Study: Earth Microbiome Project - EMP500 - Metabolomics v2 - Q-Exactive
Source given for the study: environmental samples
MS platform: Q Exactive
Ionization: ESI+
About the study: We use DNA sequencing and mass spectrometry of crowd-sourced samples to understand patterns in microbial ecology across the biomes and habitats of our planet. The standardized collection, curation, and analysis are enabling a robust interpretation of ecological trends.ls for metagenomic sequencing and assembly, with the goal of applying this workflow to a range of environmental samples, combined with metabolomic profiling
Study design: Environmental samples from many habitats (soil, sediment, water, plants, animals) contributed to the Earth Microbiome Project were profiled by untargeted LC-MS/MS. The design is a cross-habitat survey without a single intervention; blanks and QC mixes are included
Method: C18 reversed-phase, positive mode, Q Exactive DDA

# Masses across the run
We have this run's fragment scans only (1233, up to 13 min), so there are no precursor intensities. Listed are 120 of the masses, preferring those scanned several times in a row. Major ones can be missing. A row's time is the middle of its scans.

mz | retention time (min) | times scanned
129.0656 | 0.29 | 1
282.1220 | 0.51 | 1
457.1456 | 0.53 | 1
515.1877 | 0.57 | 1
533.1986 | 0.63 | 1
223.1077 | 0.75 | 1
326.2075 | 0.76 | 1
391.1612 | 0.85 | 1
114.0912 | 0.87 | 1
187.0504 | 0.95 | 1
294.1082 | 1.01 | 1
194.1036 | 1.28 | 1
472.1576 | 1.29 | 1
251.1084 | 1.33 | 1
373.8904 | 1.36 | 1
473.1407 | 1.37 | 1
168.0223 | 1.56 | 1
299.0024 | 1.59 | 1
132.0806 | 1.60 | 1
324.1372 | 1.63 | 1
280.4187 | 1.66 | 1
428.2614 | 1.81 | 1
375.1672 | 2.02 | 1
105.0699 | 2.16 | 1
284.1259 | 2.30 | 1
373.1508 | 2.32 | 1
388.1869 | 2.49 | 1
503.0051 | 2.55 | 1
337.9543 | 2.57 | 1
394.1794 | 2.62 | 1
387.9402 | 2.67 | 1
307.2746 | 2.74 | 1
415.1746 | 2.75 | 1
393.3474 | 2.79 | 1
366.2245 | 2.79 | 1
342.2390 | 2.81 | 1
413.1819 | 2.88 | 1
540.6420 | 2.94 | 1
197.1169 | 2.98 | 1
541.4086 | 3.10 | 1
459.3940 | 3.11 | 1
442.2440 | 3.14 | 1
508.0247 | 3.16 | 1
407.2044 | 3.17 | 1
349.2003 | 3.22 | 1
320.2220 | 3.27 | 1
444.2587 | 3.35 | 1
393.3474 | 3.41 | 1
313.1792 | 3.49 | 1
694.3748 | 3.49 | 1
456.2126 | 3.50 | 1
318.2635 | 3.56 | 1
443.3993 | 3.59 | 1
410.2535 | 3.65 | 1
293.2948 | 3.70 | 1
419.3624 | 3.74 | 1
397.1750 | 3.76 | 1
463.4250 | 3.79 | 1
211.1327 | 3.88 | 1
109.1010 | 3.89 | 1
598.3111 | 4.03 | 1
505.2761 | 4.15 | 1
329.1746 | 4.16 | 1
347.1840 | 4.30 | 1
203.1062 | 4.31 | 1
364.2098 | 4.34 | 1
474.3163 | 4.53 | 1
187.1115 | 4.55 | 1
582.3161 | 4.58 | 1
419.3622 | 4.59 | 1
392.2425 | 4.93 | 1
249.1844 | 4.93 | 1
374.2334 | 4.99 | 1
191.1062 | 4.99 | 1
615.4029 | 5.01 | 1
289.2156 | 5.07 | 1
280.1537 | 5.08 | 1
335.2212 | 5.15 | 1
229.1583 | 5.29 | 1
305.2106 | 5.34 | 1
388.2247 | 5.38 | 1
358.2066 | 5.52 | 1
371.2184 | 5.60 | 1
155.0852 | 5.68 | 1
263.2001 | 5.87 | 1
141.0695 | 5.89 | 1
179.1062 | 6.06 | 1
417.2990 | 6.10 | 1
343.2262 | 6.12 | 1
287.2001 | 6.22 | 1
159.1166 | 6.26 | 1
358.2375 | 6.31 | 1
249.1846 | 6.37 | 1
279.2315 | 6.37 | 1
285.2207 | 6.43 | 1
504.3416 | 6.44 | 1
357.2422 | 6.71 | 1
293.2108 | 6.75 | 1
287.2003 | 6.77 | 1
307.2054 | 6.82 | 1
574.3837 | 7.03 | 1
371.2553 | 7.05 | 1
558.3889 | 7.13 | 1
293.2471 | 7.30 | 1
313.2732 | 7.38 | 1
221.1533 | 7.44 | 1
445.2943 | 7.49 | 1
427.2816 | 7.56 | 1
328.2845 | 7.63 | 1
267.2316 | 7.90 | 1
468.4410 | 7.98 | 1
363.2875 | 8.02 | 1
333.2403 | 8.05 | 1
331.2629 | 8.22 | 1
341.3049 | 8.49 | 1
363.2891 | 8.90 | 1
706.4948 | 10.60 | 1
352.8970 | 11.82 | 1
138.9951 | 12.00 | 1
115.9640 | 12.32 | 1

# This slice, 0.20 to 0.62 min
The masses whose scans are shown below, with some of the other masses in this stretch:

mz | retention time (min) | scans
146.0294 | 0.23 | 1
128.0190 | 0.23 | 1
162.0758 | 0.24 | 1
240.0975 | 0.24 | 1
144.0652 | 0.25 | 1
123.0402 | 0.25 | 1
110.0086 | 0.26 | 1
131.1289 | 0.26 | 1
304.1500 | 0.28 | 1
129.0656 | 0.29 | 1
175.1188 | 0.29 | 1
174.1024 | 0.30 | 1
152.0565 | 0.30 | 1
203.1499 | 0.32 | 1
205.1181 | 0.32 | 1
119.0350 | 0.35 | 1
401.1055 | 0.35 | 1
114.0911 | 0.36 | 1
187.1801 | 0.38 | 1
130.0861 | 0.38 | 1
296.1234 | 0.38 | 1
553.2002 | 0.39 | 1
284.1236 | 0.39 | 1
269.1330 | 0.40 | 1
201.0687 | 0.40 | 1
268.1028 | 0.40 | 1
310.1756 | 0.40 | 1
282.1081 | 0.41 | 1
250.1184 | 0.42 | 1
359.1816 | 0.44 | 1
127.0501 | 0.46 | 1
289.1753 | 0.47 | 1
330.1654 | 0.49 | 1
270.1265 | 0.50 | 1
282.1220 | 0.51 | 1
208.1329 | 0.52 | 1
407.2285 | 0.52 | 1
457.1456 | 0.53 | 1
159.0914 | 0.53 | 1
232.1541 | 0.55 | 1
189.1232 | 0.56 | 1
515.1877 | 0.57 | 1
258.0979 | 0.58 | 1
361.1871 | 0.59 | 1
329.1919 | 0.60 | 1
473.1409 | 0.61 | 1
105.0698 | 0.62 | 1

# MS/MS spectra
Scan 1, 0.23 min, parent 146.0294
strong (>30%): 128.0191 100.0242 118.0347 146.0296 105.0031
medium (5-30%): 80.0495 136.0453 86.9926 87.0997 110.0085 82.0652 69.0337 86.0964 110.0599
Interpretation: Likely magnesium adduct ion: MgC3H8NO4+.

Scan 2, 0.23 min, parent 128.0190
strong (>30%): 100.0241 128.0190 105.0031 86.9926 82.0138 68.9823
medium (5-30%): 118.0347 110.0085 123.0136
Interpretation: Likely magnesium adduct ion: MgC3H6NO3+.

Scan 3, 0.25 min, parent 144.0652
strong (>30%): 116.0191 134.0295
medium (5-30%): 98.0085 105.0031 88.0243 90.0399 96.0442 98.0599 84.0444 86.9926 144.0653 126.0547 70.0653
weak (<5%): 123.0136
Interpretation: Ion formula probably C6H10NO3+. Much of the strong signal is not assigned to this ion.

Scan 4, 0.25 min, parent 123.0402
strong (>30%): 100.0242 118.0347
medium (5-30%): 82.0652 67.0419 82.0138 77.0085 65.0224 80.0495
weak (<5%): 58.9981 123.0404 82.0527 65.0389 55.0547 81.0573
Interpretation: Likely magnesium adduct ion: MgC4H7N2O+.

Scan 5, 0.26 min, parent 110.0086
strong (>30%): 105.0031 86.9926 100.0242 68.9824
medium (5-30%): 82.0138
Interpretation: Likely magnesium adduct ion: MgC3H4NO2+.

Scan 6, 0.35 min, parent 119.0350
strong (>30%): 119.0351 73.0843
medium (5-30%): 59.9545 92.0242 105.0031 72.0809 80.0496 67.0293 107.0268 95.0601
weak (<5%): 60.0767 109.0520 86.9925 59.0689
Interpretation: Ion formula probably C5H3N4+. Another ion of the same compound would help confirm this.

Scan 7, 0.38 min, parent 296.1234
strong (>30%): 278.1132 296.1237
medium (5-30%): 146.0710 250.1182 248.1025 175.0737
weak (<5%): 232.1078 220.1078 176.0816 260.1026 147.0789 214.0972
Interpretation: C13H18N3O5+; most likely C13H17N3O5 as [M+H]+. No structure assigned.
Peak formulas, by exact mass:
  m/z 296.1237 C13H18N3O5+ precursor
  m/z 278.1132 C13H16N3O4+ (H2O lost)
  m/z 250.1182 C12H16N3O3+ (CH2O2 lost)
  m/z 248.1025 C12H14N3O3+ (CH4O2 lost)
  m/z 146.0710 C8H8N3+ (C5H10O5 lost)

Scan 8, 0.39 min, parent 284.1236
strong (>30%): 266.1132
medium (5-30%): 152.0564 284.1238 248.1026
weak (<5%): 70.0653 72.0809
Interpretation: C12H18N3O5+; most likely C12H17N3O5 as [M+H]+. No structure assigned.
Peak formulas, by exact mass:
  m/z 284.1238 C12H18N3O5+ precursor
  m/z 266.1132 C12H16N3O4+ (H2O lost)
  m/z 248.1026 C12H14N3O3+ (2 H2O lost)
  m/z 70.0653 C4H8N+
Ranked candidates for C12H17N3O5 [M+H]+:
  Cyclopetide 2, O=C(O)CCC1N=C(O)C2CCCN2C(=O)CN=C1O (0.13)
  other (0.87)

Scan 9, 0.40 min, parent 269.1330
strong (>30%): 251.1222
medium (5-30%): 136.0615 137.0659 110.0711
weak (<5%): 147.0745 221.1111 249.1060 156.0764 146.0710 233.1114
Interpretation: Precursor loses H2O to 251.1222. Fragments with one fitting formula: 110.0711 C5H8N3+. Ranked ion formulas (unconfirmed): C8H18N6NaO3+, score 0.29. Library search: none.

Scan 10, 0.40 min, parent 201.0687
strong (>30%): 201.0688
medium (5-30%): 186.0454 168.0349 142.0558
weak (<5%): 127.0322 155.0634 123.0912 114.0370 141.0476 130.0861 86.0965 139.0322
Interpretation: C8H13N2O2S+; most likely C8H12N2O2S as [M+H]+. No structure assigned.
Peak formulas, by exact mass:
  m/z 201.0688 C8H13N2O2S+ precursor
  m/z 186.0454 C7H10N2O2S+•
  m/z 168.0349 C7H8N2OS+•
  m/z 155.0634 C7H11N2S+ (CH2O2 lost)
  m/z 141.0476 C6H9N2S+ (C2H4O2 lost)
  m/z 127.0322 C5H7N2S+ (C3H6O2 lost)
  m/z 123.0912 C7H11N2+ (CH2O2S lost)
  m/z 114.0370 C5H8NS+ (C3H5NO2 lost)

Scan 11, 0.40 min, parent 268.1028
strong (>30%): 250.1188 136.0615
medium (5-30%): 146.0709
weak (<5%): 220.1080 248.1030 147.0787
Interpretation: Composition C10H14N5O4+; not identified further. This scan alone may not settle the call.

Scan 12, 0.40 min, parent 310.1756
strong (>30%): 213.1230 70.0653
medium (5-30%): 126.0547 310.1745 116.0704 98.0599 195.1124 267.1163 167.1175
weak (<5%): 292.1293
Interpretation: [M+H]+ of C15H23N3O4; probably Pro-Pro-Pro, O=C(O)C1CCCN1C(=O)C1CCCN1C(=O)C1CCCN1 or a near isomer. Likely class: Polypeptides.
Peak formulas, by exact mass:
  m/z 310.1745 C15H24N3O4+ precursor
  m/z 213.1230 C10H17N2O3+ (C5H7NO lost)
  m/z 195.1124 C10H15N2O2+ (C5H9NO2 lost)
  m/z 167.1175 C9H15N2O+ (C6H9NO3 lost)
  m/z 126.0547 C6H8NO2+ (C9H16N2O2 lost)
  m/z 116.0704 C5H10NO2+ (C10H14N2O2 lost)
  m/z 98.0599 C5H8NO+
  m/z 70.0653 C4H8N+

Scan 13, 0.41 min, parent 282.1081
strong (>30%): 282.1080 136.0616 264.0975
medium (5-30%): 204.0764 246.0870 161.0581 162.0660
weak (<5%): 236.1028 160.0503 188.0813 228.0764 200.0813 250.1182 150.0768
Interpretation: Ion formula probably C12H16N3O5+.
Peak formulas, by exact mass:
  m/z 282.1080 C12H16N3O5+ precursor
  m/z 264.0975 C12H14N3O4+ (H2O lost)
  m/z 246.0870 C12H12N3O3+ (2 H2O lost)
  m/z 236.1028 C11H14N3O3+ (CH2O2 lost)
  m/z 204.0764 C10H10N3O2+ (C2H6O3 lost)
  m/z 162.0660 C8H8N3O+ (C4H8O4 lost)
  m/z 161.0581 C8H7N3O+•
  m/z 160.0503 C8H6N3O+ (C4H10O4 lost)

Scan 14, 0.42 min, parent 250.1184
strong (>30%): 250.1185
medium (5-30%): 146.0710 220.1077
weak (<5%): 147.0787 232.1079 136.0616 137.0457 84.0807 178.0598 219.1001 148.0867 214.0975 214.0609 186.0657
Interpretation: Ion formula probably C12H16N3O3+.
Peak formulas, by exact mass:
  m/z 250.1185 C12H16N3O3+ precursor
  m/z 232.1079 C12H14N3O2+ (H2O lost)
  m/z 220.1077 C11H14N3O2+ (CH2O lost)
  m/z 219.1001 C11H13N3O2+•
  m/z 214.0975 C12H12N3O+ (2 H2O lost)
  m/z 186.0657 C10H8N3O+
  m/z 148.0867 C8H10N3+ (C4H6O3 lost)
  m/z 147.0787 C8H9N3+•
  m/z 146.0710 C8H8N3+ (C4H8O3 lost)
  m/z 84.0807 C5H10N+ (C7H6N2O3 lost)

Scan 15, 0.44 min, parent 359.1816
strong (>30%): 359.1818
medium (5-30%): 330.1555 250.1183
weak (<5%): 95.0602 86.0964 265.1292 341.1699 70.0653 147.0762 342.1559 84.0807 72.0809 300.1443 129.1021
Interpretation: Precursor loses NH3 to 342.1559, H2O to 341.1699. Ranked ion formulas (unconfirmed): C17H23N6O3+, score 0.67. The first would be C17H22N6O3 as [M+H]+. If C17H23N6O3+: fragments: 342.1559 C17H20N5O3+, 330.1555 C16H20N5O3+, 300.1443 C15H18N5O2+, 265.1292 C12H17N4O3+, 250.1183 C12H16N3O3+, 147.0762 C5H11N2O3+, 129.1021 C6H13N2O+, 95.0602 C5H7N2+, 86.0964 C5H12N+, 84.0807 C5H10N+, 72.0809 C4H10N+, 70.0653 C4H8N+. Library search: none.

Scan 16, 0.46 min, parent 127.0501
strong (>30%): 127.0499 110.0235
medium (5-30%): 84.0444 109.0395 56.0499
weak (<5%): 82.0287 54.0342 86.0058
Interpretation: Thymine, C5H6N2O2, [M+H]+, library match (level 2). SMILES Cc1cnc(O)nc1O. Compound class: Organoheterocyclic compounds > Diazines.
Peak formulas, by exact mass:
  m/z 127.0499 C5H7N2O2+ precursor
  m/z 110.0235 C5H4NO2+ (NH3 lost)
  m/z 109.0395 C5H5N2O+ (H2O lost)
  m/z 84.0444 C4H6NO+ (HNCO lost)
  m/z 82.0287 C4H4NO+ (CH3NO lost)
  m/z 56.0499 C3H6N+ (C2HNO2 lost)
  m/z 54.0342 C3H4N+ (C2H3NO2 lost)

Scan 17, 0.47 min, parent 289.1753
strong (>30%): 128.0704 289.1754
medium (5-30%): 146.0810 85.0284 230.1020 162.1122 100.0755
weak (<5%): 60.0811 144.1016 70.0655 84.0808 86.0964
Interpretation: Ion formula probably C13H25N2O5+.
Peak formulas, by exact mass:
  m/z 289.1754 C13H25N2O5+ precursor
  m/z 230.1020 C10H16NO5+ (C3H9N lost)
  m/z 162.1122 C7H16NO3+ (C6H9NO2 lost)
  m/z 146.0810 C6H12NO3+ (C7H13NO2 lost)
  m/z 128.0704 C6H10NO2+ (C7H15NO3 lost)
  m/z 100.0755 C5H10NO+ (C8H15NO4 lost)
  m/z 85.0284 C4H5O2+
  m/z 60.0811 C3H10N+
Ranked candidates for C13H24N2O5 [M+H]+:
  CN(C)C(=O)CCC(=O)OC(CC(=O)[O-])C[N+](C)(C)C (in silico) (0.12)
  other (0.88)

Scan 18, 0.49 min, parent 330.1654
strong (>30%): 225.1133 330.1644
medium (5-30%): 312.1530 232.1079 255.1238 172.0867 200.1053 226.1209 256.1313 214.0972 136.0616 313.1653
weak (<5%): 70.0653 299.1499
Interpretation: Fragments with one fitting formula: 136.0616 C5H6N5+. No formula scored well. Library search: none.

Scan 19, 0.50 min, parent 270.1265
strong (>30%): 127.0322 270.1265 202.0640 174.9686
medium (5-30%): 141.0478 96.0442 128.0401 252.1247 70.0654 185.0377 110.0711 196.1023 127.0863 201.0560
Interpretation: Precursor loses C5H8 to 202.0640. Fragments with one fitting formula: 127.0863 C6H11N2O+, 110.0711 C5H8N3+, 96.0442 C5H6NO+, 70.0654 C4H8N+. No formula scored well. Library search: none.

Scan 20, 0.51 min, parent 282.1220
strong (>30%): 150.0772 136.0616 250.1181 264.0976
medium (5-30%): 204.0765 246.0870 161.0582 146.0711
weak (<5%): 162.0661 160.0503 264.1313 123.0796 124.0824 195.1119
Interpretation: Fragments with one fitting formula: 150.0772 C6H8N5+, 146.0711 C8H8N3+, 136.0616 C5H6N5+. Commonly read as 136.0616 (protonated adenine), though other structures fit. No formula scored well. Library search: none.

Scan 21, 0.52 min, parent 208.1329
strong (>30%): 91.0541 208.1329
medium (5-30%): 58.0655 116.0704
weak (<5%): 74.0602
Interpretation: C12H18NO2+; most likely C12H18NO2 as [M]+. No structure assigned.
Peak formulas, by exact mass:
  m/z 208.1329 C12H18NO2+ precursor
  m/z 116.0704 C5H10NO2+ (C7H8 lost)
  m/z 91.0541 C7H7+ (C5H11NO2 lost)
  m/z 58.0655 C3H8N+ (C9H10O2 lost)
Ranked candidates for C12H18NO2 [M]+:
  CC(=O)OC[N+](C)(C)Cc1ccccc1 (in silico) (0.18)
  other (0.82)

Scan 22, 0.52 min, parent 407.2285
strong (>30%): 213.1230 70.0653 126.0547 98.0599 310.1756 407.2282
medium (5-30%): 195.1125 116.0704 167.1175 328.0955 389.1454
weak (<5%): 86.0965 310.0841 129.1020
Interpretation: C20H31N4O5+; most likely C20H30N4O5 as [M+H]+. No structure assigned.
Peak formulas, by exact mass:
  m/z 407.2282 C20H31N4O5+ precursor
  m/z 310.1756 C15H24N3O4+ (C5H7NO lost)
  m/z 213.1230 C10H17N2O3+ (C10H14N2O2 lost)
  m/z 195.1125 C10H15N2O2+
  m/z 167.1175 C9H15N2O+
  m/z 126.0547 C6H8NO2+
  m/z 116.0704 C5H10NO2+
  m/z 98.0599 C5H8NO+
  m/z 70.0653 C4H8N+
Ranked candidates for C20H30N4O5 [M+H]+:
  O=C(O)C1CCCN1C(=O)C1CCCN1C(=O)C1CCCN1C(=O)C1CCCN1 (in silico) (0.22)
  O=C(OC(=O)C1CCCN1C(=O)C1CCCN1)C1CCCN1C(=O)C1CCCN1 (0.04)
  other (0.74)

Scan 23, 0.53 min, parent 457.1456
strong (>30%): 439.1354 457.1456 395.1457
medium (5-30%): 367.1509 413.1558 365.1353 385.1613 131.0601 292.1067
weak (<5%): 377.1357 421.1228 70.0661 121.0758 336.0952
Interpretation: Precursor loses H2O to 439.1354, CO2 to 413.1558. Fragments with one fitting formula: 131.0601 C8H7N2+. Ranked ion formulas (unconfirmed): C20H21N6O7+, score 0.22. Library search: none.

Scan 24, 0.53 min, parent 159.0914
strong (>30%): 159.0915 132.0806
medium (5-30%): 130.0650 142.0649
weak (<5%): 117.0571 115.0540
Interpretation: C10H11N2+; most likely C10H10N2 as [M+H]+. No structure assigned.
Peak formulas, by exact mass:
  m/z 159.0915 C10H11N2+ precursor
  m/z 142.0649 C10H8N+ (NH3 lost)
  m/z 132.0806 C9H10N+ (HCN lost)
  m/z 130.0650 C9H8N+ (CH3N lost)
  m/z 115.0540 C9H7+ (CH4N2 lost)
Ranked candidates for C10H10N2 [M+H]+:
  1,2,3,4-tetrahydropyrrolo[2,3-b]indole, c1ccc2c3c([nH]c2c1)NCC3 (0.15)
  other (0.85)

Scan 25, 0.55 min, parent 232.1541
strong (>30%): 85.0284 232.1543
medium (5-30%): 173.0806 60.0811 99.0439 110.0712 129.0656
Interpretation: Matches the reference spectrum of CAR 4:0: C11H22NO4, ion [M]+. Belongs to acylcarnitine.
Peak formulas, by exact mass:
  m/z 232.1543 C11H22NO4+ precursor
  m/z 173.0806 C8H13O4+ (C3H9N lost)
  m/z 85.0284 C4H5O2+ (C7H17NO2 lost)
  m/z 60.0811 C3H10N+ (C8H12O4 lost)

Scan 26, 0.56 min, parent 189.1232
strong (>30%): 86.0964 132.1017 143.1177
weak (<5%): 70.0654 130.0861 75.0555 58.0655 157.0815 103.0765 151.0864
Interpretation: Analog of Gly-Val (CC(C)C(NC(=O)CN)C(=O)O); mass difference +14.0157, +CH2. That gives C8H16N2O3 ([M+H]+). Probably one more CH2 (methylated form or homolog); the site is not known.
Peak formulas, by exact mass:
  m/z 143.1177 C7H15N2O+ (CH2O2 lost)
  m/z 132.1017 C6H14NO2+ (C2H3NO lost)
  m/z 130.0861 C6H12NO2+ (C2H5NO lost)
  m/z 86.0964 C5H12N+ (C3H5NO3 lost)
  m/z 70.0654 C4H8N+ (C4H9NO3 lost)

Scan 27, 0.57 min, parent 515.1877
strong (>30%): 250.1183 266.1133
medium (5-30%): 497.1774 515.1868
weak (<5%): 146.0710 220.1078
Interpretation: Ion formula probably C25H32NaO10+. Another ion of the same compound would help confirm this.

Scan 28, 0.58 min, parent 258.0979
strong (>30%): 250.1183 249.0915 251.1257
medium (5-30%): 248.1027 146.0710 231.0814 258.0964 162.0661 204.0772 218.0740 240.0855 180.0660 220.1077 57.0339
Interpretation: Fragments with one fitting formula: 146.0710 C8H8N3+, 57.0339 C3H5O+. No formula scored well. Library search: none.

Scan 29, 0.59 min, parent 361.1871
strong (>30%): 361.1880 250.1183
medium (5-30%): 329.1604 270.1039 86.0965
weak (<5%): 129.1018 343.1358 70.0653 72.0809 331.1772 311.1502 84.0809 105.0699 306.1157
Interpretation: Precursor loses CH4O to 329.1604. Ranked ion formulas (unconfirmed): C18H25N4O4+, score 0.63. The first would be C18H24N4O4 as [M+H]+. If C18H25N4O4+: assigned ions: 329.1604 C17H21N4O3+, 311.1502 C17H19N4O2+, 250.1183 C12H16N3O3+, 129.1018 C6H13N2O+, 105.0699 C8H9+, 86.0965 C5H12N+, 84.0809 C5H10N+, 72.0809 C4H10N+, 70.0653 C4H8N+. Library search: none.

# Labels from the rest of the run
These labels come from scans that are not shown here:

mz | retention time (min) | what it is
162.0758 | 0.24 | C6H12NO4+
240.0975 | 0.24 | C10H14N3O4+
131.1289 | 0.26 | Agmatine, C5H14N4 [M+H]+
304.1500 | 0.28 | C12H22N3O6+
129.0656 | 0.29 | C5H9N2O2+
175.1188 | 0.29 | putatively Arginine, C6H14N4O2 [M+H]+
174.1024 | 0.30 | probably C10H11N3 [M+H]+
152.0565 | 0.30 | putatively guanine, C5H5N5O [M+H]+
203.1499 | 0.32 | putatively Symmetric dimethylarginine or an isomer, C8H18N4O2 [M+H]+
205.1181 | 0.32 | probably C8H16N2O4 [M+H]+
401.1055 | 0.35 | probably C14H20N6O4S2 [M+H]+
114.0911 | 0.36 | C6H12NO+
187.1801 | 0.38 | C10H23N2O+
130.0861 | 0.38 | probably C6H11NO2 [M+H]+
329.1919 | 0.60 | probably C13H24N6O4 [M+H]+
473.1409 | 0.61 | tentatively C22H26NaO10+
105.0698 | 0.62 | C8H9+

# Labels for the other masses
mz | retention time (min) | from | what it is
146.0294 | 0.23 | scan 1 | probably a magnesium adduct ion
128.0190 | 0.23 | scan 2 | probably a magnesium adduct ion
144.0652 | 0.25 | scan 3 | tentatively C6H10NO3+ (the spectrum may be mixed)
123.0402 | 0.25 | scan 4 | probably a magnesium adduct ion
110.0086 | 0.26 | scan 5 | probably a magnesium adduct ion
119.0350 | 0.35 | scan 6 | tentatively C5H3N4+
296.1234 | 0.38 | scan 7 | probably C13H17N3O5 [M+H]+
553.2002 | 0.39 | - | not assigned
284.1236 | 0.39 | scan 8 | probably C12H17N3O5 [M+H]+
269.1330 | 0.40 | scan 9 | not assigned
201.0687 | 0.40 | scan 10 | probably C8H12N2O2S [M+H]+
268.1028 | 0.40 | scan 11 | probably C10H14N5O4+
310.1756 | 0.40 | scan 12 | likely Pro-Pro-Pro or an isomer, C15H23N3O4 [M+H]+
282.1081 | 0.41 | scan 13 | tentatively C12H16N3O5+
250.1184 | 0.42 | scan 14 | tentatively C12H16N3O3+
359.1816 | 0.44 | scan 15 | not assigned
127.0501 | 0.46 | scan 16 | putatively Thymine, C5H6N2O2 [M+H]+
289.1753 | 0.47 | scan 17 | tentatively C13H25N2O5+
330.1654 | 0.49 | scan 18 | not assigned
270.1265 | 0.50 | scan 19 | not assigned
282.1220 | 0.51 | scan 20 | not assigned
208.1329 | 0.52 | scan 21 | probably C12H18NO2 [M]+
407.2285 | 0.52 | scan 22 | probably C20H30N4O5 [M+H]+
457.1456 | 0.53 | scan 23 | not assigned
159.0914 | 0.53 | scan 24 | probably C10H10N2 [M+H]+
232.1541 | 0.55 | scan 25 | putatively CAR 4:0, C11H22NO4 [M]+
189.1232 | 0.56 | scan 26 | probably C8H16N2O3 [M+H]+
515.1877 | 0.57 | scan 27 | tentatively C25H32NaO10+
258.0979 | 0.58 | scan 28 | not assigned
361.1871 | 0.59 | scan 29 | not assigned